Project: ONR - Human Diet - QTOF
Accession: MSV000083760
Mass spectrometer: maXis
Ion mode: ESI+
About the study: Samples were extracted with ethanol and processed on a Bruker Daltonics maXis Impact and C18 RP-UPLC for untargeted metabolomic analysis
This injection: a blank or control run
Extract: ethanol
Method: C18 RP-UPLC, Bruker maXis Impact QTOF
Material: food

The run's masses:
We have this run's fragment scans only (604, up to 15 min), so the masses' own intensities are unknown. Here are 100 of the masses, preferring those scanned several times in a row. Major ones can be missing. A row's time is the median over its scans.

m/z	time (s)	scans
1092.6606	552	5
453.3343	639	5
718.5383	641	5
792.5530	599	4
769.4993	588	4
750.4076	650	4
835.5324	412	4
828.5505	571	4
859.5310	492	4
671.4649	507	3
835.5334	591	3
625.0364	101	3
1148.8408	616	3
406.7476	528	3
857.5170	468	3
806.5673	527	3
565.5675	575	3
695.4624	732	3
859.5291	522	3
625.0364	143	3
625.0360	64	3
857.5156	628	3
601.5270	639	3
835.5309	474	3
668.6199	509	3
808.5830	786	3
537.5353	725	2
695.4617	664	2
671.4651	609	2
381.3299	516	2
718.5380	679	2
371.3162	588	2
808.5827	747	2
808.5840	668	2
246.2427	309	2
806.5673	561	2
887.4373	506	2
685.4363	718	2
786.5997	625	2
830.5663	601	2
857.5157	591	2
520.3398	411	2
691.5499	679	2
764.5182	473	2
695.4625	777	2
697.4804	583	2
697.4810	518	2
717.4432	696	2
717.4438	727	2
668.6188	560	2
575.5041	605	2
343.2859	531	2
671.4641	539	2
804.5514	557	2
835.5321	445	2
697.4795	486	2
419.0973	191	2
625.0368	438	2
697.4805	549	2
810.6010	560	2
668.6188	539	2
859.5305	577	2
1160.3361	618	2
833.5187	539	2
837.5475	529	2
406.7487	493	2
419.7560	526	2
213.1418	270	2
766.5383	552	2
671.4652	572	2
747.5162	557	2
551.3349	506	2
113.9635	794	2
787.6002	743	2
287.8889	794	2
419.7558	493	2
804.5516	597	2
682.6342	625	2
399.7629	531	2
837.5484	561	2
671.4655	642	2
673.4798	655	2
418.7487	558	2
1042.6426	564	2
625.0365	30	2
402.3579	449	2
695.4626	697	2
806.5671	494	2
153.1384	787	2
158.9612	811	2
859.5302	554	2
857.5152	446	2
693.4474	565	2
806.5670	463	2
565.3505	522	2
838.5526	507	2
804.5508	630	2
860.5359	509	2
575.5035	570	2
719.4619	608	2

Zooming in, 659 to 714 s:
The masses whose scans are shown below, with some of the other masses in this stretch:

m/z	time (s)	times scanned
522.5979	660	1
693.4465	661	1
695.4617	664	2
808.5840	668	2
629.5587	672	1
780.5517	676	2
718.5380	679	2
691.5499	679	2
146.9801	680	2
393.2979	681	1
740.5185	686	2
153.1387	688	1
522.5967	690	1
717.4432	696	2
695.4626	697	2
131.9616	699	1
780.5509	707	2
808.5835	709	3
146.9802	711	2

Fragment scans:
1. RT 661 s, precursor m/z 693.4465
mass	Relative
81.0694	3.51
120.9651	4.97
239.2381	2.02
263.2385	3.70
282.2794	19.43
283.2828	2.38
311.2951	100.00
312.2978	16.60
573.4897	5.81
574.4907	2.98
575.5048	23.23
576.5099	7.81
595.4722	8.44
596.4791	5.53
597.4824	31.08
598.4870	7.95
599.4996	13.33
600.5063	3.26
Ion C37H67NaO8P+, likely [M+Na]+ of C37H67O8P; structure open.

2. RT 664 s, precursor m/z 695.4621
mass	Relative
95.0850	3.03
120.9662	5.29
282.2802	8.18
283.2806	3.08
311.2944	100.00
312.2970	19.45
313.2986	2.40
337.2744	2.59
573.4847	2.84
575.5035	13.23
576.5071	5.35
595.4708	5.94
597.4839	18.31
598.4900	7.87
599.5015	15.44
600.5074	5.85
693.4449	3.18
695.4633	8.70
Ion C37H69NaO8P+, likely [M+Na]+ of C37H69O8P; structure open. Class: Glycerophospholipids.
Peaks: m/z 695.4633 C37H69NaO8P+ (precursor); m/z 599.5015 C37H68NaO4+; m/z 597.4839 C37H66NaO4+; m/z 575.5035 C35H68NaO4+; m/z 311.2944 C20H39O2+

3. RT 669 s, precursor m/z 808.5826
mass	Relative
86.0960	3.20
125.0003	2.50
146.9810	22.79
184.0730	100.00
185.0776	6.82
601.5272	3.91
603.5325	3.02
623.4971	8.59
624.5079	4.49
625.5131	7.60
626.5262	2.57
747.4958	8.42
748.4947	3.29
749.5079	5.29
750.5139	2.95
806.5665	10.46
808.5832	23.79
Best ion formula, uncertain: C44H84NNaO8P+. Another ion of the same compound would help confirm this.
Peaks: m/z 808.5832 C44H84NNaO8P+ (precursor); m/z 749.5079 C41H75NaO8P+; m/z 624.5079 C35H72NNaO4P+; m/z 146.9810 C2H5NaO4P+

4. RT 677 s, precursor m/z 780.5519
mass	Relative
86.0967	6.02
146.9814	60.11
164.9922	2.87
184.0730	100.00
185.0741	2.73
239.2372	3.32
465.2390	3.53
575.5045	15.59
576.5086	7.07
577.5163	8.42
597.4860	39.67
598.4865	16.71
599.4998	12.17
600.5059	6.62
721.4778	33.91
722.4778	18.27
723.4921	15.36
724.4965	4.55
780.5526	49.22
Best ion formula, uncertain: C42H80NNaO8P+. Class: Glycerophospholipids.
Peaks: m/z 780.5526 C42H80NNaO8P+ (precursor); m/z 723.4921 C39H73NaO8P+; m/z 721.4778 C39H71NaO8P+; m/z 599.4998 C37H68NaO4+; m/z 577.5163 C35H70NaO4+; m/z 575.5045 C37H67O4+; m/z 146.9814 C2H5NaO4P+; m/z 86.0967 C5H12N+

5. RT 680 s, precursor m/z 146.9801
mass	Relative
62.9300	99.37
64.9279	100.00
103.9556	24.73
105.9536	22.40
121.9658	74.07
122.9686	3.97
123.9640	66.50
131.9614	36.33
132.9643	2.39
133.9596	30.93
Reads as inorganic or metal-containing ion.

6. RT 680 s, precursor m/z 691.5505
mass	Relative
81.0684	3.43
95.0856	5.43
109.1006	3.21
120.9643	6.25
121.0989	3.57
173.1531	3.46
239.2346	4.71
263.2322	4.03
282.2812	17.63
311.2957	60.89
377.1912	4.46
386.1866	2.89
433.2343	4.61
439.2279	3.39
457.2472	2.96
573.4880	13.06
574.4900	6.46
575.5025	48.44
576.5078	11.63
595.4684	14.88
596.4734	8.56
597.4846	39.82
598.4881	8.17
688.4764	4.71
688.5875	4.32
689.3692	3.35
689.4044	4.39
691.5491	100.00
Formula: undetermined. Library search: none.

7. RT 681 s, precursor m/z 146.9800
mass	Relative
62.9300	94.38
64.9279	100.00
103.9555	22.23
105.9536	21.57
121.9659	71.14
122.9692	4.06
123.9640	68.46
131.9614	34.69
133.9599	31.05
Reads as inorganic or metal-containing ion.

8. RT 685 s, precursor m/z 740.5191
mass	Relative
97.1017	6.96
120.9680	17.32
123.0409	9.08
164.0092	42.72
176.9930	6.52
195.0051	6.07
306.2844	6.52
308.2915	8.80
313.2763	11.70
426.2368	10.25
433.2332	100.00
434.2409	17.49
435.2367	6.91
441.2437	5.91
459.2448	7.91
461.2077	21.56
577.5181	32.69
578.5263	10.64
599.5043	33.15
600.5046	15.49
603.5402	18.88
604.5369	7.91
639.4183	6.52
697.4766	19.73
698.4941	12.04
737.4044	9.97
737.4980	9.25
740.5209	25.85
Best ion formula, uncertain: C39H76NNaO8P+. Class: Glycerophospholipids.
Peaks: m/z 740.5209 C39H76NNaO8P+ (precursor); m/z 697.4766 C37H71NaO8P+; m/z 433.2332 C19H39NaO7P+; m/z 426.2368 C20H38NNaO5P+; m/z 313.2763 C22H35N+•; m/z 308.2915 C18H39NNaO+; m/z 176.9930 C3H7NaO5P+; m/z 164.0092 C2H8NNaO4P+; m/z 123.0409 C5H8NaO2+; m/z 120.9680 C2H2O4P+; m/z 97.1017 C7H13+

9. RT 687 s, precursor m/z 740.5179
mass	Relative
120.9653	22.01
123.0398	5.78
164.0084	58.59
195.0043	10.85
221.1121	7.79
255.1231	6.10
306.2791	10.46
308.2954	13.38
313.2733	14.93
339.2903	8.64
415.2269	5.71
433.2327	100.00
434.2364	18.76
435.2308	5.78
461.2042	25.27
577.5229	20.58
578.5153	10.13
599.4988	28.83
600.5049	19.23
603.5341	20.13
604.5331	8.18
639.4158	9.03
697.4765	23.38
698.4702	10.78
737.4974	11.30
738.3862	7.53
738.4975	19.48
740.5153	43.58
Probably PE 34:1, C39H76NO8P, as [M+Na]+. Another ion of the same compound would help confirm this.
Peaks: m/z 740.5153 C39H76NNaO8P+ (precursor); m/z 697.4765 C37H71NaO8P+; m/z 603.5341 C37H72NaO4+; m/z 599.4988 C37H68NaO4+; m/z 578.5153 C36H68NO4+; m/z 433.2327 C19H39NaO7P+; m/z 339.2903 C21H39O3+; m/z 313.2733 C19H37O3+; m/z 308.2954 C20H38NO+; m/z 306.2791 C20H36NO+; m/z 255.1231 C13H19O5+; m/z 164.0084 C2H8NNaO4P+

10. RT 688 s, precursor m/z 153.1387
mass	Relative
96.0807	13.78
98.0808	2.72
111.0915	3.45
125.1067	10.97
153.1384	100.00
Composition C9H17N2+; not identified further. Class: Azepanes.
Peaks: m/z 153.1384 C9H17N2+ (precursor); m/z 125.1067 C7H13N2+; m/z 111.0915 C6H11N2+; m/z 96.0807 C6H10N+

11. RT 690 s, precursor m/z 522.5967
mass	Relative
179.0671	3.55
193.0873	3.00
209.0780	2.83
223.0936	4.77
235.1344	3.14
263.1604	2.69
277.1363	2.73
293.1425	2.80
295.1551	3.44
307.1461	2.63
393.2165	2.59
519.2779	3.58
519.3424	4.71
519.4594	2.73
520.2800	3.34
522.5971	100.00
Best ion formula, uncertain: C36H76N+. This scan alone may not settle the call.

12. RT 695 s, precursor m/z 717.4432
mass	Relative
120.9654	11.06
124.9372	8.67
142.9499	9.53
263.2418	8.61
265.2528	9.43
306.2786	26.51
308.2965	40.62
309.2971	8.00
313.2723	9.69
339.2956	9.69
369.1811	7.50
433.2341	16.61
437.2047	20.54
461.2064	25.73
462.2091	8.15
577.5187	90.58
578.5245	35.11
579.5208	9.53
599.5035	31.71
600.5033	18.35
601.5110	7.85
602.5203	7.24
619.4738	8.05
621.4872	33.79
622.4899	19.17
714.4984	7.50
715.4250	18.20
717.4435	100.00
Formula: undetermined. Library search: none.

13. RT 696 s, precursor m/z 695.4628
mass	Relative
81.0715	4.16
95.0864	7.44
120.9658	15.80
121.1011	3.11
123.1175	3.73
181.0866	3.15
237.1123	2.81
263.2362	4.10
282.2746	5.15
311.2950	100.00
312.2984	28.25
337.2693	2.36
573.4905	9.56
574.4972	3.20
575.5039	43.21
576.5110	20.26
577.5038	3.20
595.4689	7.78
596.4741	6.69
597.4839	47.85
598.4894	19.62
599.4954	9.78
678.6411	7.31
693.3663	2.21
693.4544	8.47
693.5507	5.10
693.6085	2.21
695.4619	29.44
Ion C37H69NaO8P+, likely [M+Na]+ of C37H69O8P; structure open. Class: Glycerophospholipids.
Peaks: m/z 695.4619 C37H69NaO8P+ (precursor); m/z 597.4839 C37H66NaO4+; m/z 311.2950 C20H39O2+; m/z 263.2362 C18H31O+; m/z 95.0864 C7H11+

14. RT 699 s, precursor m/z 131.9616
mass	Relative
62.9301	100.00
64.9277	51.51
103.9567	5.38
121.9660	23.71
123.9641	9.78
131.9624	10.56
Reads as inorganic or metal-containing ion.

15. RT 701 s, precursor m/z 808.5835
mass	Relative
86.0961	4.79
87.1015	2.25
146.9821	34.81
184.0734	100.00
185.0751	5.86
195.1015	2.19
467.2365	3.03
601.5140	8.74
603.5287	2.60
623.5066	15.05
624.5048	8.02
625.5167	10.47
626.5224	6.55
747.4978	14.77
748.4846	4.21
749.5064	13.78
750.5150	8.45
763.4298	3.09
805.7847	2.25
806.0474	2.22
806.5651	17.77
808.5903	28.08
A weak lead: PC 38:5, C46H82NO8P, [M+H]+.
Peaks: m/z 808.5903 C46H83NO8P+ (precursor); m/z 184.0734 C5H15NO4P+; m/z 86.0961 C5H12N+

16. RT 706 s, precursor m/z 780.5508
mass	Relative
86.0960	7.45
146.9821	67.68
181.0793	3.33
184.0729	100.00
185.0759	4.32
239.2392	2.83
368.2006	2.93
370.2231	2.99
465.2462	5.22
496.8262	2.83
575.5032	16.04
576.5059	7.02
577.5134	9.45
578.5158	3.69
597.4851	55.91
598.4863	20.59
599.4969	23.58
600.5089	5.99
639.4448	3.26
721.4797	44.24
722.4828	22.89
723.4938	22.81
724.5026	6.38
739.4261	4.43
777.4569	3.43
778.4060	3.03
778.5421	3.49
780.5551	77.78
Best ion formula, uncertain: C42H80NNaO8P+. Class: Glycerophospholipids.
Peaks: m/z 780.5551 C42H80NNaO8P+ (precursor); m/z 723.4938 C39H73NaO8P+; m/z 721.4797 C39H71NaO8P+; m/z 600.5089 C33H72NNaO4P+; m/z 146.9821 C2H5NaO4P+; m/z 86.0960 C5H12N+

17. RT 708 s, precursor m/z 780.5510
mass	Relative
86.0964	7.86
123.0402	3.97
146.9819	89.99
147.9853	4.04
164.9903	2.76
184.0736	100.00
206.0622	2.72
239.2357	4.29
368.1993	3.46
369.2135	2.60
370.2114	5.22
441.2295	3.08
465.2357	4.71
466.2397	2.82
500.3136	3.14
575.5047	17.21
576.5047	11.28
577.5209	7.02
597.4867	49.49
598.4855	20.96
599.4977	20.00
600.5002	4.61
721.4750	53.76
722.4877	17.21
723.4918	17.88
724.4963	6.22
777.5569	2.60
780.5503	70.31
Best ion formula, uncertain: C42H80NNaO8P+. Class: Glycerophospholipids.
Peaks: m/z 780.5503 C42H80NNaO8P+ (precursor); m/z 723.4918 C39H73NaO8P+; m/z 722.4877 C39H72NaO8P+•; m/z 577.5209 C37H69O4+; m/z 575.5047 C37H67O4+; m/z 370.2114 C17H34NNaO4P+; m/z 146.9819 C2H5NaO4P+; m/z 86.0964 C5H12N+

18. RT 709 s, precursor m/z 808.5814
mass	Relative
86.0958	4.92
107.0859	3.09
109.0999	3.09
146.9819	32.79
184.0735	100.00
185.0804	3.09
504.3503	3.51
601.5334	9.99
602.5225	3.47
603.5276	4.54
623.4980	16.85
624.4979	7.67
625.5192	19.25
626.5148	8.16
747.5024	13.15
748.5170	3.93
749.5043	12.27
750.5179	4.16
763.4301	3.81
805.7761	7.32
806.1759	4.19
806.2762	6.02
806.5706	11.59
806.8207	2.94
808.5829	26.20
Best ion formula, uncertain: C44H84NNaO8P+. Class: Glycerophospholipids. Another ion of the same compound would help confirm this.
Peaks: m/z 808.5829 C44H84NNaO8P+ (precursor); m/z 146.9819 C2H5NaO4P+; m/z 86.0958 C5H12N+

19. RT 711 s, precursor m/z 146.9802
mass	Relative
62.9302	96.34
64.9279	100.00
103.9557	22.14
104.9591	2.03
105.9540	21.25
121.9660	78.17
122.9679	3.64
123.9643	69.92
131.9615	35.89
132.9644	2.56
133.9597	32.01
Reads as inorganic or metal-containing ion.

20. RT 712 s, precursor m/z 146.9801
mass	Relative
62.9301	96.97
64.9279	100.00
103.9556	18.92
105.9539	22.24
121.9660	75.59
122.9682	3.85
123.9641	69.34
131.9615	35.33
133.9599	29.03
Reads as inorganic or metal-containing ion.

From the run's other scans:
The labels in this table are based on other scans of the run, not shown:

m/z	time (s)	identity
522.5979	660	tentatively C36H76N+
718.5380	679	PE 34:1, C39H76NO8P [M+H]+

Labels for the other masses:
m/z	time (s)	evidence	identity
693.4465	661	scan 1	probably C37H67O8P [M+Na]+
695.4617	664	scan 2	probably C37H69O8P [M+Na]+
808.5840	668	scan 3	tentatively C44H84NNaO8P+
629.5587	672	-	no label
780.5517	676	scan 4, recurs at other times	tentatively C42H80NNaO8P+ (perhaps background, or a peak's tail)
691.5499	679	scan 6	no label
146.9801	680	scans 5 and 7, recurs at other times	probably an inorganic or metal-containing ion (perhaps background, or a peak's tail)
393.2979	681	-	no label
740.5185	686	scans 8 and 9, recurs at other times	likely PE 34:1, C39H76NO8P [M+Na]+ (perhaps background, or a peak's tail)
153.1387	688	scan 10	C9H17N2+
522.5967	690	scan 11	tentatively C36H76N+
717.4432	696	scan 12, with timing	probably [M+2Na-H]+ of the molecule that gives 695.4626 (C37H69O8P)
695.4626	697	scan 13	probably C37H69O8P [M+Na]+
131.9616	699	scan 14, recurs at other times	probably an inorganic or metal-containing ion (perhaps background, or a peak's tail)
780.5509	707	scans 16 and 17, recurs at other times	tentatively C42H80NNaO8P+ (perhaps background, or a peak's tail)
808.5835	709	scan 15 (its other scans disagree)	tentatively PC 38:5, C46H82NO8P [M+H]+
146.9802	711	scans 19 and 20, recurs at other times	probably an inorganic or metal-containing ion (perhaps background, or a peak's tail)

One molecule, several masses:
- At 697 s, 2 masses probably come from one molecule, C37H69O8P: 695.4626 [M+Na]+ and 717.4432 [M+2Na-H]+.